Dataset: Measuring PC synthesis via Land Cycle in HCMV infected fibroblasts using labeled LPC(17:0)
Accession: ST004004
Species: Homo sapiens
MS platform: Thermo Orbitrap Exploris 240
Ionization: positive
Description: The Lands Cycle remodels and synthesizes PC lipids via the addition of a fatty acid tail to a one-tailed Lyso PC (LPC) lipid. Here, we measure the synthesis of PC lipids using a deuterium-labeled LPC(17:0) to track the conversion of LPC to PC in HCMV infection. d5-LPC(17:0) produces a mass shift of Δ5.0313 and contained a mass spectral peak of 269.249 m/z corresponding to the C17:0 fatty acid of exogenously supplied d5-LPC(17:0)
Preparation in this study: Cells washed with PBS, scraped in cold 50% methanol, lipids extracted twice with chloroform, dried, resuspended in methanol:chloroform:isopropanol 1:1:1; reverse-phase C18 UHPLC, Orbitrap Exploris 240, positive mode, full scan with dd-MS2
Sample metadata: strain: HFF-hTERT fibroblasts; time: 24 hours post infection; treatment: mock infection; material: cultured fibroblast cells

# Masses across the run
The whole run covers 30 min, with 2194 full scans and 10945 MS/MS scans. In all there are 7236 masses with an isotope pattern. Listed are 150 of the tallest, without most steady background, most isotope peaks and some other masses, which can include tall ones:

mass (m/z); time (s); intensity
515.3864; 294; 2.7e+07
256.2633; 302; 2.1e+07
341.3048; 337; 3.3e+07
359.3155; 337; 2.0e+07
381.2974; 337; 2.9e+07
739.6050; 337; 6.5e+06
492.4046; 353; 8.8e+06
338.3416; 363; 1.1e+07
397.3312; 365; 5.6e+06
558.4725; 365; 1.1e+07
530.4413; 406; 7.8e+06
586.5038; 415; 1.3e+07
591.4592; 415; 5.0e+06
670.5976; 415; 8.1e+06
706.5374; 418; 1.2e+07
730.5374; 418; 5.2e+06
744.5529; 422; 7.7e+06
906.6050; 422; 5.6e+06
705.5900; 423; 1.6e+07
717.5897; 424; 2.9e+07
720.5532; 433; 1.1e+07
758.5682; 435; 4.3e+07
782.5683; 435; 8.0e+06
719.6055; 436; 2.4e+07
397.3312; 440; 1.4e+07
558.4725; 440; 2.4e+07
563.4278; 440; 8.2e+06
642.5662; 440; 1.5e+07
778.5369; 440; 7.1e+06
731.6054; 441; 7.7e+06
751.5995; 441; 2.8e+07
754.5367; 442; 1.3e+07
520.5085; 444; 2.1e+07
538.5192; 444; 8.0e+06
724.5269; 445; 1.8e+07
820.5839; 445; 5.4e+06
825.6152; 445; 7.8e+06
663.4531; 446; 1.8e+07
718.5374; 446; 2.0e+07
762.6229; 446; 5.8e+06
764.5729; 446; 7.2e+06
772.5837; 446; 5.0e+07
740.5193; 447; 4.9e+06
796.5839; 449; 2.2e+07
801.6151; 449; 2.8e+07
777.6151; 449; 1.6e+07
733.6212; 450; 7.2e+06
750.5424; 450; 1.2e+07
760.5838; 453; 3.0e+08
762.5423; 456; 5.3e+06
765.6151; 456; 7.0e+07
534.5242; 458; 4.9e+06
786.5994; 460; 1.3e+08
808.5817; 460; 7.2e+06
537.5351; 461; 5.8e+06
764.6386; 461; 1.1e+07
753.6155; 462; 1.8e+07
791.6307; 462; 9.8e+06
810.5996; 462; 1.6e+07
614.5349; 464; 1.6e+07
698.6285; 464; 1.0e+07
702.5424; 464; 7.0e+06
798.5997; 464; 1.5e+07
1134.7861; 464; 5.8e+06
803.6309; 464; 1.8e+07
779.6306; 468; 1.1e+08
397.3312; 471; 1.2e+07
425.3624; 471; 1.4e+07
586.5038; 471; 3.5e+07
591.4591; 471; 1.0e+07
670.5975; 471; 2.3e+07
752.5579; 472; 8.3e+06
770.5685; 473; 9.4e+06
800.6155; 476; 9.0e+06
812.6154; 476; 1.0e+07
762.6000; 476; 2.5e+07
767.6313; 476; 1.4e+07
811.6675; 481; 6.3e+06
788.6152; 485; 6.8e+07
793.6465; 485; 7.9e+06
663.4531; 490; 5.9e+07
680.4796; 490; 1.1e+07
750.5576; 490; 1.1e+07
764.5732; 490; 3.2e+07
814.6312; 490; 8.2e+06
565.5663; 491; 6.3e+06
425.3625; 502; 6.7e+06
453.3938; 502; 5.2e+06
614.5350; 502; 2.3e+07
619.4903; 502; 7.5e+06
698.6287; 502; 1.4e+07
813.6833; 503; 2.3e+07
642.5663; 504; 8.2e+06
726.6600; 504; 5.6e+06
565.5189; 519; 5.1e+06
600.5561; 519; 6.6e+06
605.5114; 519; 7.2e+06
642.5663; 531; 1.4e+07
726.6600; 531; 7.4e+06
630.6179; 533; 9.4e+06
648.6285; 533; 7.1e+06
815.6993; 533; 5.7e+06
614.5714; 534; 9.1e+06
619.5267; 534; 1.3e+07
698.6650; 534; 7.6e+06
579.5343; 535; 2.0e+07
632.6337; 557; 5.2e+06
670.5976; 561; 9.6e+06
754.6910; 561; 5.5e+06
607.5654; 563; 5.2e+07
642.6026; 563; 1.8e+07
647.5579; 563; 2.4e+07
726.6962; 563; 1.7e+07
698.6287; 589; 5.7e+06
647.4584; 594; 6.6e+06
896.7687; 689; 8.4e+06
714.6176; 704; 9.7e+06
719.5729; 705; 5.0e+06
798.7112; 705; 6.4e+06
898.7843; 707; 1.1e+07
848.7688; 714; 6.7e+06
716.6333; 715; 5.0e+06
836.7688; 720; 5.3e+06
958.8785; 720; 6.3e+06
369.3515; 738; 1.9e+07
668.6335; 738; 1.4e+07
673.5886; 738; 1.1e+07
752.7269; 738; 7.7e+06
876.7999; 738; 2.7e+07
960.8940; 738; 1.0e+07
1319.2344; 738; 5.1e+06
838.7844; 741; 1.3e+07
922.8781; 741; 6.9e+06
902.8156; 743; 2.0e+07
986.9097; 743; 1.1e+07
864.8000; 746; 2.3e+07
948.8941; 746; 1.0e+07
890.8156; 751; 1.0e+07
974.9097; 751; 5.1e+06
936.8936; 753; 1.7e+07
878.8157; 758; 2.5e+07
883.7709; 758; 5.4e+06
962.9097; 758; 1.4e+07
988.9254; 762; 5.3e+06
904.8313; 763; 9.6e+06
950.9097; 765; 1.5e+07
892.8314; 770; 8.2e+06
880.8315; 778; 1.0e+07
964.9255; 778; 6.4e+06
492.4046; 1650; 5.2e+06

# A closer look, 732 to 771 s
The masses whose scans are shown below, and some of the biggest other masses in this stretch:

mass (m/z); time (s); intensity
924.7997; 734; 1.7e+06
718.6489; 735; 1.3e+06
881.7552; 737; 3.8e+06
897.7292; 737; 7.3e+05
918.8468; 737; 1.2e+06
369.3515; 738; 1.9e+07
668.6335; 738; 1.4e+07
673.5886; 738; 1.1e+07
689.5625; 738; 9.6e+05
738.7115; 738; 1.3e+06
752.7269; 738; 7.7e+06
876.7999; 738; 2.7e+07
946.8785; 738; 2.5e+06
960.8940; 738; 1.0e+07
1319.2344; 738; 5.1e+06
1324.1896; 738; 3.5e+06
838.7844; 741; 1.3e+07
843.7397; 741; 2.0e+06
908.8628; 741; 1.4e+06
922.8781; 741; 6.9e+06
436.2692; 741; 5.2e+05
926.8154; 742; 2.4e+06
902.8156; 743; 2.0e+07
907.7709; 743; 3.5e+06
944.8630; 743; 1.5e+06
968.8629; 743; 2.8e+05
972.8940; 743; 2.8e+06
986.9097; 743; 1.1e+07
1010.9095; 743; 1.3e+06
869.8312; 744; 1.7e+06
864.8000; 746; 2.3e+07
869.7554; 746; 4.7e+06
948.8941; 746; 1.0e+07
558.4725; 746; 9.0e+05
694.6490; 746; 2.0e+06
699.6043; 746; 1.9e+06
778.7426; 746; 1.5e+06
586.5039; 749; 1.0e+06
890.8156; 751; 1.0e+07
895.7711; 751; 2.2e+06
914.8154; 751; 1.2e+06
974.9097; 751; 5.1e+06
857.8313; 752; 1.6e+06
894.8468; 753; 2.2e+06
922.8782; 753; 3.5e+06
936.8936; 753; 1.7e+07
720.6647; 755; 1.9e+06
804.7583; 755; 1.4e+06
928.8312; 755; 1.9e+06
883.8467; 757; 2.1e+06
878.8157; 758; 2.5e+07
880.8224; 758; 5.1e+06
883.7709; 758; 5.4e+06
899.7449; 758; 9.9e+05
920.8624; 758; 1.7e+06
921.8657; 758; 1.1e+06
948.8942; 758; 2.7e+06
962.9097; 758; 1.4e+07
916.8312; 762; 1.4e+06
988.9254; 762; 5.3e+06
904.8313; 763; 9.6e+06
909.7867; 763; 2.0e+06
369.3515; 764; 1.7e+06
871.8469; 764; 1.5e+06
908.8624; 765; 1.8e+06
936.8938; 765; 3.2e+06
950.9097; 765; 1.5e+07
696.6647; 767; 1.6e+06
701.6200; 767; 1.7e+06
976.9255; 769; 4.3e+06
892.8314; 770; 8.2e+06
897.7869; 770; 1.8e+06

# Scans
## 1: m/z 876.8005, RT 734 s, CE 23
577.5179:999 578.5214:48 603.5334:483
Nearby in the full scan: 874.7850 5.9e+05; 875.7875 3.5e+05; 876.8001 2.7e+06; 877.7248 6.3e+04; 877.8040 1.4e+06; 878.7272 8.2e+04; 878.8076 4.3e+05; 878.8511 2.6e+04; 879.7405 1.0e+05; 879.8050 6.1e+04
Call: Level 3: TG 52:2 | C55H102O6 | [M+NH4]+.
Peak assignments:
  603.5334: C39H71O4+
  577.5179: C37H69O4+

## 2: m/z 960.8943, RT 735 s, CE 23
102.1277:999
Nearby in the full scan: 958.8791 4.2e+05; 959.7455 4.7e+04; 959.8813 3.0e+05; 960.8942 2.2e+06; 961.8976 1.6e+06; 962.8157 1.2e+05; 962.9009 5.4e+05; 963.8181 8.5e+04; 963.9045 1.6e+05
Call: Ion formula probably C61H118NO6+. Confidence 0.72.

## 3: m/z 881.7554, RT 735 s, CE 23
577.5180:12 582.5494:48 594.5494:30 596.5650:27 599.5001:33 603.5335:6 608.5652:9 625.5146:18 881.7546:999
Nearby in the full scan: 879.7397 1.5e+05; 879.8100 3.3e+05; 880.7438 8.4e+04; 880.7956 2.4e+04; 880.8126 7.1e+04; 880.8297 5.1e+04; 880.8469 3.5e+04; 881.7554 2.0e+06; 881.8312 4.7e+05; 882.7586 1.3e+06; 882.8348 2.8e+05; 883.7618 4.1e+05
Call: Appears at about the same time as scan 1, and the two masses fit one molecule, C55H102O6, as [M+NH4]+ there and [M+Na]+ here. The ion is then C55H102NaO6+.

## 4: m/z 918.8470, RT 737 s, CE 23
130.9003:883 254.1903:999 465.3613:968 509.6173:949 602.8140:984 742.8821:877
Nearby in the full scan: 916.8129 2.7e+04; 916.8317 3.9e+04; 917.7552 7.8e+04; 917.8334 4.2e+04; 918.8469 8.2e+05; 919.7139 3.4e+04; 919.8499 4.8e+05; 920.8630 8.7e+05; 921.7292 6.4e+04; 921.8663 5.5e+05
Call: Ion formula probably C58H112NO6+.

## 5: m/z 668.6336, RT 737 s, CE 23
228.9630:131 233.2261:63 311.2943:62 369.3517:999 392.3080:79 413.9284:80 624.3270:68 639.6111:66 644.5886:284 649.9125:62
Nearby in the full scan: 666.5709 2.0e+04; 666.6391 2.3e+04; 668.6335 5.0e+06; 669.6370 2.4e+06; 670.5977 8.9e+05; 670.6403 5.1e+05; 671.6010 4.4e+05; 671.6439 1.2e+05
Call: Fragments are those of a cholesteryl ester. Mass fits CE 18:1, C45H78O2, as [M+NH4]+.
Peak assignments:
  369.3517: C27H45+
  311.2943: C20H39O2+
  233.2261: C17H29+

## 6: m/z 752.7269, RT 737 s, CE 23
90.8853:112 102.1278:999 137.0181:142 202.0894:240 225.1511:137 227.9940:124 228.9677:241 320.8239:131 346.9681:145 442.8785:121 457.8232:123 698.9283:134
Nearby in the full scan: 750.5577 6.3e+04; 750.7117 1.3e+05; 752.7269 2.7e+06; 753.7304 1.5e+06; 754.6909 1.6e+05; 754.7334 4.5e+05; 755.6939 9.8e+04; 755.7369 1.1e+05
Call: Ion formula probably C51H94NO2+. Some main peaks are unassigned, so the spectrum may be mixed.

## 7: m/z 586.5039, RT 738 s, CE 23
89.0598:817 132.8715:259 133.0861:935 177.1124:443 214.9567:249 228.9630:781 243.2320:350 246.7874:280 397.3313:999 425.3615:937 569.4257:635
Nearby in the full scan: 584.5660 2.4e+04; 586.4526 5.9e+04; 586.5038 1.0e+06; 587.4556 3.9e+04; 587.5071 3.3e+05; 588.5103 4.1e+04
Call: Ion formula probably C34H68NO6+.
Peak assignments:
  425.3615: C26H49O4+
  397.3313: C24H45O4+
  243.2320: C15H31O2+

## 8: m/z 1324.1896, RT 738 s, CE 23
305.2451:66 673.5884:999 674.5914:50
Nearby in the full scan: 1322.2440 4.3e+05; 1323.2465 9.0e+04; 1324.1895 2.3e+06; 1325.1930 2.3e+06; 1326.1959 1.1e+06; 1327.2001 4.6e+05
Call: Comes out with scan 5, and the two masses fit one molecule, C45H78O2, as [M+NH4]+ there and [2M+Na]+ here. So this ion is probably C90H156NaO4+.

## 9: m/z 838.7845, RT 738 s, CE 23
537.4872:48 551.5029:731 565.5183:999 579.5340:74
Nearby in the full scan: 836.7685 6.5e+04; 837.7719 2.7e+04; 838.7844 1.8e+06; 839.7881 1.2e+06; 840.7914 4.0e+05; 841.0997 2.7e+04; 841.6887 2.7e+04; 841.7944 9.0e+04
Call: triacylglycerol; TG 49:0; C52H100O6; [M+NH4]+. Sum composition; the individual chains are not resolved.
Peak assignments:
  579.5340: C37H71O4+
  565.5183: C36H69O4+
  551.5029: C35H67O4+
  537.4872: C34H65O4+

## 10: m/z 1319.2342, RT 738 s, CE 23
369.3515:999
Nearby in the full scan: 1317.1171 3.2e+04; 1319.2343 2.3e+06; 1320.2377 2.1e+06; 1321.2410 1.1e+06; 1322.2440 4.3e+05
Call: Comes out with scan 5, and together they fit one molecule, C45H78O2, as [M+NH4]+ there and [2M+NH4]+ here. Tentatively the lipid CE 18:1 (C45H78O2, [2M+NH4]+). Another ion of the same compound would help confirm this. Confidence 0.55.
Peak assignments:
  369.3515: C27H45+

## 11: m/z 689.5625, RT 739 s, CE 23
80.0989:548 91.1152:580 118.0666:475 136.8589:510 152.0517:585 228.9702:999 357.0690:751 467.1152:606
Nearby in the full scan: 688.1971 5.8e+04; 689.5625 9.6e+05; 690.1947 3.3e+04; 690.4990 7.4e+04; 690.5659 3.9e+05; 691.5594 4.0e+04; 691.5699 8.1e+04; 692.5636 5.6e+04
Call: Elutes with scan 5, and together they fit one molecule, C45H78O2, as [M+NH4]+ there and [M+K]+ here. So this ion is probably C45H78KO2+.

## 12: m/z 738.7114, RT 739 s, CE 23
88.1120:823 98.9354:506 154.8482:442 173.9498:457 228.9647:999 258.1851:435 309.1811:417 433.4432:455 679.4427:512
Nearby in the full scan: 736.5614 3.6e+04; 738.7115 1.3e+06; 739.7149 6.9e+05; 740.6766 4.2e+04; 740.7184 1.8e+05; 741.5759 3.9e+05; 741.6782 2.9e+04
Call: Ion formula probably C50H92NO2+. Some main peaks are unassigned, so the spectrum may be mixed.

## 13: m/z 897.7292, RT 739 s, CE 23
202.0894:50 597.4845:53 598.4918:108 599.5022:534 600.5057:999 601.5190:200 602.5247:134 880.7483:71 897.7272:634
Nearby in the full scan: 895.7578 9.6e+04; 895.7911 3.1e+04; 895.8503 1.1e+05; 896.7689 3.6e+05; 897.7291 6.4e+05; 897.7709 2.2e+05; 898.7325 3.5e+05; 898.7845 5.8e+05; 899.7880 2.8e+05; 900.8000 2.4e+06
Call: Elutes with scan 1, and the two masses fit one molecule, C55H102O6, as [M+NH4]+ there and [M+K]+ here. So this ion is probably C55H102KO6+.

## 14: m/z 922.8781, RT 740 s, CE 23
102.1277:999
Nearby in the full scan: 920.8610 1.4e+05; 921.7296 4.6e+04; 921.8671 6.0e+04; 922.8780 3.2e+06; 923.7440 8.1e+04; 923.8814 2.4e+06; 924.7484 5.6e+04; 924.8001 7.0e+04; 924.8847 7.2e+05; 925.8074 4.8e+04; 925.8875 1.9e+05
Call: Ion formula probably C58H116NO6+. This scan alone may not settle the call. Confidence 0.78.

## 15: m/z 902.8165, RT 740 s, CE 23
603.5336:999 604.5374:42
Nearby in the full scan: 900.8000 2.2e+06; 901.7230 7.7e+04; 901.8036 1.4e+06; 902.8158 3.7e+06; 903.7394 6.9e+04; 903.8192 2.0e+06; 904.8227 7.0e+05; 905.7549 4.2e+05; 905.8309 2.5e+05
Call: [M+NH4]+ of TG 54:3, C57H104O6 (rule-based lipid annotation). Only the total of carbons and double bonds is known.
Peak assignments:
  603.5336: C39H71O4+

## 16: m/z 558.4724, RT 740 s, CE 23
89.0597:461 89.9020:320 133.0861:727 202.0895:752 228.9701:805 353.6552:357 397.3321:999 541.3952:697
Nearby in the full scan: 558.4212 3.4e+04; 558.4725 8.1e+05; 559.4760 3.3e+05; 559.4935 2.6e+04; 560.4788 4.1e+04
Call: C32H64NO6+; most likely C32H60O6 as [M+NH4]+. No structure assigned. Some main peaks are unassigned, so the spectrum may be mixed.

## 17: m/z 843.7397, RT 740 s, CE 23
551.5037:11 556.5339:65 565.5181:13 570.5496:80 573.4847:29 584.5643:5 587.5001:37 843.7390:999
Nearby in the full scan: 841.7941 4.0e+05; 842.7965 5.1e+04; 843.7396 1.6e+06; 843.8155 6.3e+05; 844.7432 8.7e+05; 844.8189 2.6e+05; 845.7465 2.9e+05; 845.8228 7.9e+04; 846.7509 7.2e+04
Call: Comes out with scan 9, and together they fit one molecule, C52H100O6, as [M+NH4]+ there and [M+Na]+ here. The ion is then C52H100NaO6+.

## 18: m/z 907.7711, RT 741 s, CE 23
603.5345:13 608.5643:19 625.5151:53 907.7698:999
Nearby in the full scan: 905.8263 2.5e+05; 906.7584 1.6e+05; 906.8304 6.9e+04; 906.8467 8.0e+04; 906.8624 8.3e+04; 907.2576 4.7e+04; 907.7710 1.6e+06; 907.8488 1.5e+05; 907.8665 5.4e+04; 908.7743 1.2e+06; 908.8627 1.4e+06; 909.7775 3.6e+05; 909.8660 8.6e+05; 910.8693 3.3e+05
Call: Comes out with scan 15, and together they fit one molecule, C57H104O6, as [M+NH4]+ there and [M+Na]+ here. The ion is then C57H104NaO6+.
Peak assignments:
  907.7698: C57H104NaO6+ (precursor)
  625.5151: C39H70NaO4+
  603.5345: C39H71O4+

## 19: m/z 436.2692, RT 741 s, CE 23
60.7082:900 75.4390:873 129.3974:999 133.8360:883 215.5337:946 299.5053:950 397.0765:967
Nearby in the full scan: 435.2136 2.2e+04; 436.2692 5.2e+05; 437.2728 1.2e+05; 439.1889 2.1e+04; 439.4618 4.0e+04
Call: Ion formula probably C24H38NO6+. This scan alone may not settle the call. Some main peaks are unassigned, so the spectrum may be mixed.

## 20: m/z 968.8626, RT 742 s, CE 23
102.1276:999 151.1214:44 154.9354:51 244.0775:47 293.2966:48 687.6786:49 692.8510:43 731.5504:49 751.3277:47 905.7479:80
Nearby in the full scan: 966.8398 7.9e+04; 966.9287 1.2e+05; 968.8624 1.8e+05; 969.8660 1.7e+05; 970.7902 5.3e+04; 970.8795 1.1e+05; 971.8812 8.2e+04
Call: Ion formula probably C62H114NO6+. Confidence 0.81.
Peak assignments:
  687.6786: C50H87+

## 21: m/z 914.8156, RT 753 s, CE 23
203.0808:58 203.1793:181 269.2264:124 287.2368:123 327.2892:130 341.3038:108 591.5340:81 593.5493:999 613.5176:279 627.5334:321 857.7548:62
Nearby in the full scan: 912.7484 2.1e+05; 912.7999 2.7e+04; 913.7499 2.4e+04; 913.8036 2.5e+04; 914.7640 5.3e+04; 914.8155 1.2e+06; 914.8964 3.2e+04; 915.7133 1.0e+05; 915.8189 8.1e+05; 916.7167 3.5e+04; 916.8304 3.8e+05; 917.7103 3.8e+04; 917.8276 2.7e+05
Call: Lipid: TG 55:4 (C58H104O6, [M+NH4]+).
Peak assignments:
  627.5334: C41H71O4+
  613.5176: C40H69O4+
  593.5493: C38H73O4+
  591.5340: C38H71O4+
  341.3038: C21H41O3+
  327.2892: C20H39O3+
  287.2368: C20H31O+
  269.2264: C20H29+
  203.1793: C15H23+

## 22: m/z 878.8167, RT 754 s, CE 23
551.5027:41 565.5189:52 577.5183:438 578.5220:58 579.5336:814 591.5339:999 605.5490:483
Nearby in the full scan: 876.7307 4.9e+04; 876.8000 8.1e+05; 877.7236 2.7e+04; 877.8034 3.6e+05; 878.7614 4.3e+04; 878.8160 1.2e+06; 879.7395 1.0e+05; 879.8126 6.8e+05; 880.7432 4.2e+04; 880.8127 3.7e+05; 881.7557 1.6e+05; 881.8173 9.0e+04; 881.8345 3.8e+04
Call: triacylglycerol; TG 52:1; C55H104O6; [M+NH4]+.
Peak assignments:
  605.5490: C39H73O4+
  591.5339: C38H71O4+
  579.5336: C37H71O4+
  577.5183: C37H69O4+
  565.5189: C36H69O4+
  551.5027: C35H67O4+

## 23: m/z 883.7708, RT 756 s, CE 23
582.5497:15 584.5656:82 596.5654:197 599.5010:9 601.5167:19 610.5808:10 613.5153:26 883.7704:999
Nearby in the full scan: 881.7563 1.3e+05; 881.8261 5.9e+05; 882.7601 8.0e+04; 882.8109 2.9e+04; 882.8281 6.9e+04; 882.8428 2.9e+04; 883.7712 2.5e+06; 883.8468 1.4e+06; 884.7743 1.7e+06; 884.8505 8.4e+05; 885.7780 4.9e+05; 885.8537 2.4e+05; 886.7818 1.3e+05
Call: Elutes with scan 22, and together they fit one molecule, C55H104O6, as [M+NH4]+ there and [M+Na]+ here. That would make the ion C55H104NaO6+.

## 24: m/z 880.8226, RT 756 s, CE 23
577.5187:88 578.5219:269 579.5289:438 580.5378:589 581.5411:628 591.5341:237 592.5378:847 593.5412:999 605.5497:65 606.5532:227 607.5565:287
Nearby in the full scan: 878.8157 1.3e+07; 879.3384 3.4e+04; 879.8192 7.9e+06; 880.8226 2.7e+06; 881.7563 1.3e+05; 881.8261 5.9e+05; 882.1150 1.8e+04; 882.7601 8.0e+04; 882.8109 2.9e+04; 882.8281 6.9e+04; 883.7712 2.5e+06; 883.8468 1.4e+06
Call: Ion formula probably C55H108NO6+. The selected precursor is its M+2 isotope peak.

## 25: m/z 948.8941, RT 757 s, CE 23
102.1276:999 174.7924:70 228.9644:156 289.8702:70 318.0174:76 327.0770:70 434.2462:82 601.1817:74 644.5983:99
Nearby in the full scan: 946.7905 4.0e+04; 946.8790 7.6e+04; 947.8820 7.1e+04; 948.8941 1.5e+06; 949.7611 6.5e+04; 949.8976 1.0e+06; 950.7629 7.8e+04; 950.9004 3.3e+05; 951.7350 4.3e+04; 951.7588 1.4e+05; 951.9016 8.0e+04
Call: Ion formula probably C60H118NO6+. This scan alone may not settle the call. Confidence 0.89.

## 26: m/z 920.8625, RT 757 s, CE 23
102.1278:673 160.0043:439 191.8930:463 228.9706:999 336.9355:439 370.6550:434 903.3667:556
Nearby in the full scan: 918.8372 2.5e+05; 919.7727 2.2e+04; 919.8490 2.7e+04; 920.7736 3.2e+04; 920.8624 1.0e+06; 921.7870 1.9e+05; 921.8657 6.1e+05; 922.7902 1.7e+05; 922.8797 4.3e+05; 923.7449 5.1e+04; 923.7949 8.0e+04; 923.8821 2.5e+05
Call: Ion formula probably C58H114NO6+.

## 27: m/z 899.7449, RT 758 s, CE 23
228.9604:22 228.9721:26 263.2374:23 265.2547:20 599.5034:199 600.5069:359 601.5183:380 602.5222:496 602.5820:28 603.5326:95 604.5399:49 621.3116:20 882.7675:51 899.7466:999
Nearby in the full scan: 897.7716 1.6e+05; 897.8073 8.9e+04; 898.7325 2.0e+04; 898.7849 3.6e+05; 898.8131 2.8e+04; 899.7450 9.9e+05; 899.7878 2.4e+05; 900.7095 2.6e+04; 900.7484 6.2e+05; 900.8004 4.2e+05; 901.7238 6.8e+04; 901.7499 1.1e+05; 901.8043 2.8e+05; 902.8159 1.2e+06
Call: Comes out with scan 22, and the two masses fit one molecule, C55H104O6, as [M+NH4]+ there and [M+K]+ here. That would make the ion C55H104KO6+.

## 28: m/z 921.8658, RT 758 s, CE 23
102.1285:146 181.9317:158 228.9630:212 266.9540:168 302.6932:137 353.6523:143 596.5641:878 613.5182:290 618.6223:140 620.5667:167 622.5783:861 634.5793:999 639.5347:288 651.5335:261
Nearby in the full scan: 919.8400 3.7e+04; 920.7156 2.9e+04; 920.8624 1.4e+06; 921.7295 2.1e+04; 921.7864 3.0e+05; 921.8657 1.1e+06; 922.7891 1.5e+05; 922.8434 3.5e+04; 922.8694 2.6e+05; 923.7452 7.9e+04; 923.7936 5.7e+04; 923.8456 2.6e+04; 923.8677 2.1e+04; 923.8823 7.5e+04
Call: Ion formula probably C58H114NO6+. The selected precursor is its M+1 isotope peak.

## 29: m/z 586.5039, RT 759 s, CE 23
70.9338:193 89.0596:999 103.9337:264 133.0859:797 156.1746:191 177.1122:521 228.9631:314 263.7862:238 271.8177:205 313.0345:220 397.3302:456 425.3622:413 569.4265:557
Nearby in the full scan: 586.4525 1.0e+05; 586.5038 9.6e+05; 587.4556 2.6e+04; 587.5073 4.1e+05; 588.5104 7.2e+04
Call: Ion formula probably C34H68NO6+.
Peak assignments:
  425.3622: C26H49O4+
  397.3302: C24H45O4+
  156.1746: C10H22N+

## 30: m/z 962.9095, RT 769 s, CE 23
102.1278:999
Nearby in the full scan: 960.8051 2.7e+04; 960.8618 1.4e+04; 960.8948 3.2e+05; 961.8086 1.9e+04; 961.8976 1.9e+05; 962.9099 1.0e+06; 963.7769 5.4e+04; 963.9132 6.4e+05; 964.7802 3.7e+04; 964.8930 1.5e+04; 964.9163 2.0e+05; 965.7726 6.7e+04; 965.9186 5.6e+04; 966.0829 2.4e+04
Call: Ion formula probably C61H120NO6+. Confidence 0.74. Likely class: Glycerolipids.

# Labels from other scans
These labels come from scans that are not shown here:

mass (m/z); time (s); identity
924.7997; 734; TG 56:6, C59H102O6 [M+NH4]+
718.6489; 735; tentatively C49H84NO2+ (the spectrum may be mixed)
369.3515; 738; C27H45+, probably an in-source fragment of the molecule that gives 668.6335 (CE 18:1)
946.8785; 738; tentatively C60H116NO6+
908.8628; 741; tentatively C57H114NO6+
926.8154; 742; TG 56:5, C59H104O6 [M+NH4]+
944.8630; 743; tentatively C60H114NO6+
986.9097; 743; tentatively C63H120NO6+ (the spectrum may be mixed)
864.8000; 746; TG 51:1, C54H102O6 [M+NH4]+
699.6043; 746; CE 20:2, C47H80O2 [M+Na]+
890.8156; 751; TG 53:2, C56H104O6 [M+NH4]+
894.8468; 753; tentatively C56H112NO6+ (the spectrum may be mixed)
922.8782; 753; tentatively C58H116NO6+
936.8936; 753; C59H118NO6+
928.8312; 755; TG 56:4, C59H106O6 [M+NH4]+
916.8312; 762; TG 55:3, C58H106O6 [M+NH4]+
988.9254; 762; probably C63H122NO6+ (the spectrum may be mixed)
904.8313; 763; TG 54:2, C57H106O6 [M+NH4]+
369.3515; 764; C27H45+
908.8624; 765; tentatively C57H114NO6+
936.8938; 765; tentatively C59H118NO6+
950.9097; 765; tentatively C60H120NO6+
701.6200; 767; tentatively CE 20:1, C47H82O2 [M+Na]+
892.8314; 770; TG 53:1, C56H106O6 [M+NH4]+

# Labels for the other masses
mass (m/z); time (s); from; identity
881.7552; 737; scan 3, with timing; probably [M+Na]+ of the molecule that gives 876.7999 (TG 52:2)
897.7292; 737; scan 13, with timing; probably [M+K]+ of the molecule that gives 876.7999 (TG 52:2)
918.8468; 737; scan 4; tentatively C58H112NO6+
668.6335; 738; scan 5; CE 18:1, C45H78O2 [M+NH4]+
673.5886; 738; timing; probably [M+Na]+ of the molecule that gives 668.6335 (CE 18:1)
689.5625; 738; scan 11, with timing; probably [M+K]+ of the molecule that gives 668.6335 (CE 18:1)
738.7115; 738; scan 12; tentatively C50H92NO2+ (the spectrum may be mixed)
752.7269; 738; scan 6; tentatively C51H94NO2+ (the spectrum may be mixed)
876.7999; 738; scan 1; TG 52:2, C55H102O6 [M+NH4]+
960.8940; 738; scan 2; tentatively C61H118NO6+
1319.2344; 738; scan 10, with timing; probably [2M+NH4]+ of the molecule that gives 668.6335 (CE 18:1)
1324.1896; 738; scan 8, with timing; probably [2M+Na]+ of the molecule that gives 668.6335 (CE 18:1)
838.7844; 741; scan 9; TG 49:0, C52H100O6 [M+NH4]+
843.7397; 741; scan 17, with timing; probably [M+Na]+ of the molecule that gives 838.7844 (TG 49:0)
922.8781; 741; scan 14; tentatively C58H116NO6+
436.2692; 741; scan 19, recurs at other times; tentatively C24H38NO6+ (the spectrum may be mixed) (perhaps background, or a peak's tail)
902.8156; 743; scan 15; TG 54:3, C57H104O6 [M+NH4]+
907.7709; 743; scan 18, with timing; probably [M+Na]+ of the molecule that gives 902.8156 (TG 54:3)
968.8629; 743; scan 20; tentatively C62H114NO6+
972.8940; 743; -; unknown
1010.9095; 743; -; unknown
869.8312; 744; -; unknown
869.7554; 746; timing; probably [M+Na]+ of the molecule that gives 864.8000 (TG 51:1)
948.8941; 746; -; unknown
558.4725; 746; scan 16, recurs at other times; probably C32H60O6 [M+NH4]+ (the spectrum may be mixed) (perhaps background, or a peak's tail)
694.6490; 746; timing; probably [M+NH4]+ of the molecule that gives 699.6043 (CE 20:2)
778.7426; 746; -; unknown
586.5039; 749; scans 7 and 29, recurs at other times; tentatively C34H68NO6+ (perhaps background, or a peak's tail)
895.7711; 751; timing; probably [M+Na]+ of the molecule that gives 890.8156 (TG 53:2)
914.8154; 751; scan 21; TG 55:4, C58H104O6 [M+NH4]+
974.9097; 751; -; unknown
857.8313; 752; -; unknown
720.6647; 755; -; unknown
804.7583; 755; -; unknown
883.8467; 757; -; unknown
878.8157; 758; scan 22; TG 52:1, C55H104O6 [M+NH4]+
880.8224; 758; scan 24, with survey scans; probably an isotope peak of 878.8157
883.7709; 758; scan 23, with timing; probably [M+Na]+ of the molecule that gives 878.8157 (TG 52:1)
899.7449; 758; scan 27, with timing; probably [M+K]+ of the molecule that gives 878.8157 (TG 52:1)
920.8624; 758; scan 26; tentatively C58H114NO6+
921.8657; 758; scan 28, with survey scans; probably an isotope peak of 920.8624
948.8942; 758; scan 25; tentatively C60H118NO6+
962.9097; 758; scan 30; tentatively C61H120NO6+
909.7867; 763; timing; probably [M+Na]+ of the molecule that gives 904.8313 (TG 54:2)
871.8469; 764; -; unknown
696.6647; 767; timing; probably [M+NH4]+ of the molecule that gives 701.6200 (tentatively CE 20:1)
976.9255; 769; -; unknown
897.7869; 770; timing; probably [M+Na]+ of the molecule that gives 892.8314 (TG 53:1)

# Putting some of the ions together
- At 738 s, 3 masses probably come from one molecule, TG 52:2 (C55H102O6): 876.7999 [M+NH4]+, 881.7552 [M+Na]+ and 897.7292 [M+K]+.
- At 738 s, 6 masses probably come from one molecule, CE 18:1 (C45H78O2): 668.6335 [M+NH4]+, 673.5886 [M+Na]+, 689.5625 [M+K]+, 1324.1896 [2M+Na]+, 1319.2344 [2M+NH4]+ and 369.3515 fragment.
- At 741 s, 2 masses probably come from one molecule, TG 49:0 (C52H100O6): 838.7844 [M+NH4]+ and 843.7397 [M+Na]+.
- At 743 s, 2 masses probably come from one molecule, TG 54:3 (C57H104O6): 902.8156 [M+NH4]+ and 907.7709 [M+Na]+.
- At 746 s, 2 masses probably come from one molecule, TG 51:1 (C54H102O6): 864.8000 [M+NH4]+ and 869.7554 [M+Na]+.
- At 746 s, 2 masses probably come from one molecule, CE 20:2 (C47H80O2): 699.6043 [M+Na]+ and 694.6490 [M+NH4]+.
- At 751 s, 2 masses probably come from one molecule, TG 53:2 (C56H104O6): 890.8156 [M+NH4]+ and 895.7711 [M+Na]+.
- At 758 s, 3 masses probably come from one molecule, TG 52:1 (C55H104O6): 878.8157 [M+NH4]+, 883.7709 [M+Na]+ and 899.7449 [M+K]+.
- At 763 s, 2 masses probably come from one molecule, TG 54:2 (C57H106O6): 904.8313 [M+NH4]+ and 909.7867 [M+Na]+.
- At 767 s, 2 masses probably come from one molecule, tentatively CE 20:1 (C47H82O2): 701.6200 [M+Na]+ and 696.6647 [M+NH4]+.
- At 770 s, 2 masses probably come from one molecule, TG 53:1 (C56H106O6): 892.8314 [M+NH4]+ and 897.7869 [M+Na]+.